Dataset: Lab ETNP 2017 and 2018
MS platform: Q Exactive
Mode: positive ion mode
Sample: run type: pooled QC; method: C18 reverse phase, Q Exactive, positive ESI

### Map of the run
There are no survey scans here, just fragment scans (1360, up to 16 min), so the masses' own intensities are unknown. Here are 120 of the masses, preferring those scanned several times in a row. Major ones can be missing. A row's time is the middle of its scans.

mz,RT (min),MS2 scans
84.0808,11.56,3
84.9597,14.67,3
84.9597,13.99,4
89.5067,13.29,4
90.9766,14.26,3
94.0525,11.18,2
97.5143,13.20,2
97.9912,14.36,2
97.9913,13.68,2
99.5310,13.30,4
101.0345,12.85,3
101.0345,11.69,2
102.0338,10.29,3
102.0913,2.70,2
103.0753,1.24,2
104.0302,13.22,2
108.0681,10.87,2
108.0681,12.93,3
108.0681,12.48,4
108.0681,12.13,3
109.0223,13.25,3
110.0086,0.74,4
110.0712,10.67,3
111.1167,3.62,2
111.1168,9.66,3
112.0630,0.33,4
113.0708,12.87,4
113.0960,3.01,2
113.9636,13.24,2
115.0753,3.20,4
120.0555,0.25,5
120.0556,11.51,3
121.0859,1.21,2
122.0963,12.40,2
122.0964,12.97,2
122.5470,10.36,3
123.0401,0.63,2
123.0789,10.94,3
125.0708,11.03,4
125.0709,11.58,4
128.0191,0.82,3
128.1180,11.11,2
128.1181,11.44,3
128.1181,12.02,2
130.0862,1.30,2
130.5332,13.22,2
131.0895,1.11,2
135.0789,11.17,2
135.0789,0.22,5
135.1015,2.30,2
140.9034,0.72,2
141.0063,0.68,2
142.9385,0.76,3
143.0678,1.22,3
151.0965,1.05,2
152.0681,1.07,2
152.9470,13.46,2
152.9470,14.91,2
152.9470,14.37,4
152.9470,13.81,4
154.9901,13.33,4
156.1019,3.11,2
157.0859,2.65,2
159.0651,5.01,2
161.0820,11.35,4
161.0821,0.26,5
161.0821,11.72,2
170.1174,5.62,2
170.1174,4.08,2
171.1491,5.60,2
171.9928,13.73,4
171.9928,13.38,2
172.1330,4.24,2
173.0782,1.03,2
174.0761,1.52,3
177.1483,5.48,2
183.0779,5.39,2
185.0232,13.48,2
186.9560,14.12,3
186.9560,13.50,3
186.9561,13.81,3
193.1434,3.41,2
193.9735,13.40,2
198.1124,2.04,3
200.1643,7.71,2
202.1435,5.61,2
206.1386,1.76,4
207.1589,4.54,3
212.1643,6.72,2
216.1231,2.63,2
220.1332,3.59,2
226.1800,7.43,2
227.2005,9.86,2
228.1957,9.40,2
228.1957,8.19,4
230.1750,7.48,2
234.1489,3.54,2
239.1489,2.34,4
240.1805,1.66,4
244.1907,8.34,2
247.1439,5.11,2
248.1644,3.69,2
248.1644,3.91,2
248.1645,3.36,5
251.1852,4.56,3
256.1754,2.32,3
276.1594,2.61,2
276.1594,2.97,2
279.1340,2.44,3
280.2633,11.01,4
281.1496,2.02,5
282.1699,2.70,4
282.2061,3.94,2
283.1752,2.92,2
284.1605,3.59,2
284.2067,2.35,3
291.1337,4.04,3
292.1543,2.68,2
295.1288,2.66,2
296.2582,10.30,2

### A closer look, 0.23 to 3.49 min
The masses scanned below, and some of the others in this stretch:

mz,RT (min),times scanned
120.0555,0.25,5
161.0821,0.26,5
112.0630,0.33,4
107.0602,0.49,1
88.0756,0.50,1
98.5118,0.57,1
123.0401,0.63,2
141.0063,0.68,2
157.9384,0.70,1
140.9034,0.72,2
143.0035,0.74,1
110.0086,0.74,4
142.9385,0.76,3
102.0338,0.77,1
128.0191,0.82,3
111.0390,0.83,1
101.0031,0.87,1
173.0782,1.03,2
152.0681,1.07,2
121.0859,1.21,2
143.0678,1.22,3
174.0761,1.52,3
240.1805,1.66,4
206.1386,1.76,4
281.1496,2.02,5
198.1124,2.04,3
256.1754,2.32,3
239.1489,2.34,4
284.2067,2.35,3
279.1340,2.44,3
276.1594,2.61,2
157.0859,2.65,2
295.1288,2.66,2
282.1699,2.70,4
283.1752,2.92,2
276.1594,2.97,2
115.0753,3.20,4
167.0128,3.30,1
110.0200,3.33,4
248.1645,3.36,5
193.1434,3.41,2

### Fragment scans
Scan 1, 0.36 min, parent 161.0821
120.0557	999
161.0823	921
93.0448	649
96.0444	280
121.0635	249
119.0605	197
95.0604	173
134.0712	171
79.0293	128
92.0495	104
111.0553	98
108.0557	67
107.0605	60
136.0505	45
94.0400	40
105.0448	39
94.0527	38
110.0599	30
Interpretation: Composition C8H9N4+; not identified further.
Peak assignments:
- 161.0823 C8H9N4+ precursor
- 134.0712 C7H8N3+ (loss of HCN)
- 121.0635 C6H7N3+•
- 120.0557 C6H6N3+ (loss of C2H3N)
- 119.0605 C7H7N2+ (loss of CH2N2)
- 108.0557 C5H6N3+ (loss of C3H3N)
- 107.0605 C6H7N2+ (loss of C2H2N2)
- 95.0604 C5H7N2+ (loss of C3H2N2)
- 93.0448 C5H5N2+ (loss of C3H4N2)
- 92.0495 C6H6N+ (loss of C2H3N3)
- 79.0293 C4H3N2+ (loss of C4H6N2)

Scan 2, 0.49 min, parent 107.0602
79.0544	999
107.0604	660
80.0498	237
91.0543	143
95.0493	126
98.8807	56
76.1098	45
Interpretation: Best ion formula, uncertain: C6H7N2+.

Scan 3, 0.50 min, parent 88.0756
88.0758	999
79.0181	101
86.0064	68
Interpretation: Best ion formula, uncertain: C4H10NO+. Possibly formed in the source.

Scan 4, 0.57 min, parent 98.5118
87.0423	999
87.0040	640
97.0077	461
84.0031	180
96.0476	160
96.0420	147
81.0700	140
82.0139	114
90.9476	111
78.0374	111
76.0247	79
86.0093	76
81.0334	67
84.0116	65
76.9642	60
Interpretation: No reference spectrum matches. Formula: undetermined.

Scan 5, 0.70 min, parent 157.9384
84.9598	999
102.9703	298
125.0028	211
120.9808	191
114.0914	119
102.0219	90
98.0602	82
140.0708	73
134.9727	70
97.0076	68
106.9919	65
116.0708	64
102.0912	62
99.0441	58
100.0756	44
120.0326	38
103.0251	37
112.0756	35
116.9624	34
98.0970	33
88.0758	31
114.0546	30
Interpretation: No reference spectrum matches. Formula: undetermined.

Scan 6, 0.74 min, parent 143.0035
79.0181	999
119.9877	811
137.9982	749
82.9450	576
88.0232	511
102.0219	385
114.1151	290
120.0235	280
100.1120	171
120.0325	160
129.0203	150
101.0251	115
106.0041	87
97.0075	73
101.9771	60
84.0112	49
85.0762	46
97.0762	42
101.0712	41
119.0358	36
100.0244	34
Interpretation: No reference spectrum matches. Formula: undetermined. Low-mass fragments fit 79.0181 C5H3O+.

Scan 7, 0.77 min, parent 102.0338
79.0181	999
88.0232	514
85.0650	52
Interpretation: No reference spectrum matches. Formula: undetermined.

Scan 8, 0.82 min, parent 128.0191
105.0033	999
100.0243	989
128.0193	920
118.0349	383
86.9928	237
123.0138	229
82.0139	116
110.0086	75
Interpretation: Reads as magnesium adduct ion (MgC3H6NO3+).

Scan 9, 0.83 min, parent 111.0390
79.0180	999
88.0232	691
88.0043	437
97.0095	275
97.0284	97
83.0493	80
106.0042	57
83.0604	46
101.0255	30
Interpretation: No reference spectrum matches. Formula: undetermined.

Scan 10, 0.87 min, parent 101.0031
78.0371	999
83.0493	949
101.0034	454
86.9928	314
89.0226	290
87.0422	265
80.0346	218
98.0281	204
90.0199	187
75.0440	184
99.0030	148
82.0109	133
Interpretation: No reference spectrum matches. Formula: undetermined.

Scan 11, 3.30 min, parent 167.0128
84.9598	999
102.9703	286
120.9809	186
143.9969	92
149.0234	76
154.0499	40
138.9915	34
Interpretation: Reads as inorganic or metal-containing ion.

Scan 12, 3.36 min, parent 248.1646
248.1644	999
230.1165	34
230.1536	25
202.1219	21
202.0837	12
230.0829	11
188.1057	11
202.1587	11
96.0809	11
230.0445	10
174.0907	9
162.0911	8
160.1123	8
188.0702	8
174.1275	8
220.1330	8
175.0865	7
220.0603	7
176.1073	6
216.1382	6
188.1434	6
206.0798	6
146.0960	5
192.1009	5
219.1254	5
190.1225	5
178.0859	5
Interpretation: Composition C15H22NO2+; not identified further.
Peak assignments:
- 248.1644 C15H22NO2+ precursor
- 230.1536 C15H20NO+ (loss of H2O)
- 220.1330 C13H18NO2+ (loss of C2H4)
- 219.1254 C13H17NO2+•
- 216.1382 C14H18NO+ (loss of CH4O)
- 202.1587 C14H20N+ (loss of CH2O2)
- 202.1219 C13H16NO+ (loss of C2H6O)
- 190.1225 C12H16NO+ (loss of C3H6O)
- 188.1434 C13H18N+ (loss of C2H4O2)
- 178.0859 C10H12NO2+ (loss of C5H10)
- 176.1073 C11H14NO+ (loss of C4H8O)
- 174.1275 C12H16N+ (loss of C3H6O2)
- 174.0907 C11H12NO+ (loss of C4H10O)
- 162.0911 C10H12NO+ (loss of C5H10O)
- 160.1123 C11H14N+ (loss of C4H8O2)
- 146.0960 C10H12N+
- 96.0809 C6H10N+

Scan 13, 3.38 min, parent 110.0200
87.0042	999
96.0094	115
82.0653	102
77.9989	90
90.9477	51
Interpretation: Reads as inorganic or metal-containing ion. This scan alone may not settle the call.

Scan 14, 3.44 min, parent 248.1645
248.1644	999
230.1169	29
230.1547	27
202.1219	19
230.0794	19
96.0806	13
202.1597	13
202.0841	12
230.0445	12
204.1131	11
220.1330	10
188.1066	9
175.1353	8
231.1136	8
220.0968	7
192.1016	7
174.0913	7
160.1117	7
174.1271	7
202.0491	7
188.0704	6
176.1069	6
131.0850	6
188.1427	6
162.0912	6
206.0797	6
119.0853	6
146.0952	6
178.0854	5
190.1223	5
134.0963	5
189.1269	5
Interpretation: Composition C15H22NO2+; not identified further.
Chance of each structure for C15H21NO2 [M+H]+:
- Meperidine, CCOC(=O)C1(c2ccccc2)CCN(C)CC1: 0.07
- CCC12C=C(C#N)C(=O)C(C)(C)C1OC(C)CC2: 0.03
- not listed: 0.90
Peak assignments:
- 248.1644 C15H22NO2+ precursor
- 230.1547 C15H20NO+ (loss of H2O)
- 220.1330 C13H18NO2+ (loss of C2H4)
- 202.1597 C14H20N+ (loss of CH2O2)
- 202.1219 C13H16NO+ (loss of C2H6O)
- 192.1016 C11H14NO2+ (loss of C4H8)
- 190.1223 C12H16NO+ (loss of C3H6O)
- 189.1269 C13H17O+ (loss of C2H5NO)
- 188.1427 C13H18N+ (loss of C2H4O2)
- 188.1066 C12H14NO+ (loss of C3H8O)
- 178.0854 C10H12NO2+ (loss of C5H10)
- 176.1069 C11H14NO+ (loss of C4H8O)
- 175.1353 C12H17N+•
- 174.1271 C12H16N+ (loss of C3H6O2)
- 174.0913 C11H12NO+ (loss of C4H10O)
- 162.0912 C10H12NO+ (loss of C5H10O)
- 160.1117 C11H14N+ (loss of C4H8O2)
- 134.0963 C9H12N+
- 131.0850 C10H11+
- 119.0853 C9H11+
- 96.0806 C6H10N+

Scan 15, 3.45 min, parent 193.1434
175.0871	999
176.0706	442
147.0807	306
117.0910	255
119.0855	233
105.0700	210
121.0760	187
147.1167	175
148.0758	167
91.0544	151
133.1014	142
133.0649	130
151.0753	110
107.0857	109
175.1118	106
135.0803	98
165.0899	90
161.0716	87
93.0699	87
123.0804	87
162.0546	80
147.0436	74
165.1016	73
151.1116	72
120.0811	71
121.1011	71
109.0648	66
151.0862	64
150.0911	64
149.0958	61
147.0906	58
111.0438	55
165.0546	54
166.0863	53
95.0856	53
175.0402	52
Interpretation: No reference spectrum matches. Formula: undetermined. Low-mass fragments fit 121.0760 C7H9N2+, 120.0811 C8H10N+, 117.0910 C6H13O2+.

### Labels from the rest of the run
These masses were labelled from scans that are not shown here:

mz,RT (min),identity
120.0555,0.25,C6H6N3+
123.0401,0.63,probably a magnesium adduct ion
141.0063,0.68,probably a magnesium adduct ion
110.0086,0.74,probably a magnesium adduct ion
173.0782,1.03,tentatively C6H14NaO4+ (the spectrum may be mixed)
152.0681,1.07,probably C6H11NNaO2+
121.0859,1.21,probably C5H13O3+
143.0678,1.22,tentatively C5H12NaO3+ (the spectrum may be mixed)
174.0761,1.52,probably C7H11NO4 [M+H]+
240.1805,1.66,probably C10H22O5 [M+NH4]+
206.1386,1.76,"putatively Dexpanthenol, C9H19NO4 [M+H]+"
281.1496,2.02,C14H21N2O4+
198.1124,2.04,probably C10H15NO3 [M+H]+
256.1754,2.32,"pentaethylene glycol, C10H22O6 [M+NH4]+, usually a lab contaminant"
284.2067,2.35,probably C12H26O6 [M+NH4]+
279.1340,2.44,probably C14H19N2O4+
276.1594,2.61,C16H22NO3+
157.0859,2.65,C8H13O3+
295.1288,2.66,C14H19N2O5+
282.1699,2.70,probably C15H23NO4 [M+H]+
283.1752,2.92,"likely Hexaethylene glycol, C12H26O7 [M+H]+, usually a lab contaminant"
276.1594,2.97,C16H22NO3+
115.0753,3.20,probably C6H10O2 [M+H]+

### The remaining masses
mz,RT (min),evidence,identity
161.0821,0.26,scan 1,C8H9N4+
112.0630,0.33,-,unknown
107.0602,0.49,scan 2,tentatively C6H7N2+
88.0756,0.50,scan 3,tentatively C4H10NO+
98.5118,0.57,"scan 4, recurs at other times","unknown (perhaps background, or a peak's tail)"
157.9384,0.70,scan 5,unknown
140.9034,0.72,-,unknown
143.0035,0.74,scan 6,unknown
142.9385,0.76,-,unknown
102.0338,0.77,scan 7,unknown
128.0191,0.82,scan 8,probably a magnesium adduct ion
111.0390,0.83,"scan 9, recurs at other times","unknown (perhaps background, or a peak's tail)"
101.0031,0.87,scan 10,unknown
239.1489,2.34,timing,"probably [M+H]+ of the molecule that gives 256.1754 (pentaethylene glycol), usually a lab contaminant"
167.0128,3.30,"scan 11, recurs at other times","probably an inorganic or metal-containing ion (perhaps background, or a peak's tail)"
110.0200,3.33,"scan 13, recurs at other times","probably an inorganic or metal-containing ion (perhaps background, or a peak's tail)"
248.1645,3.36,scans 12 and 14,C15H22NO2+
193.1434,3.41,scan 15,unknown

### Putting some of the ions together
- At 2.32 min, 2 masses probably come from one molecule, pentaethylene glycol (C10H22O6), usually a lab contaminant: 256.1754 [M+NH4]+ and 239.1489 [M+H]+.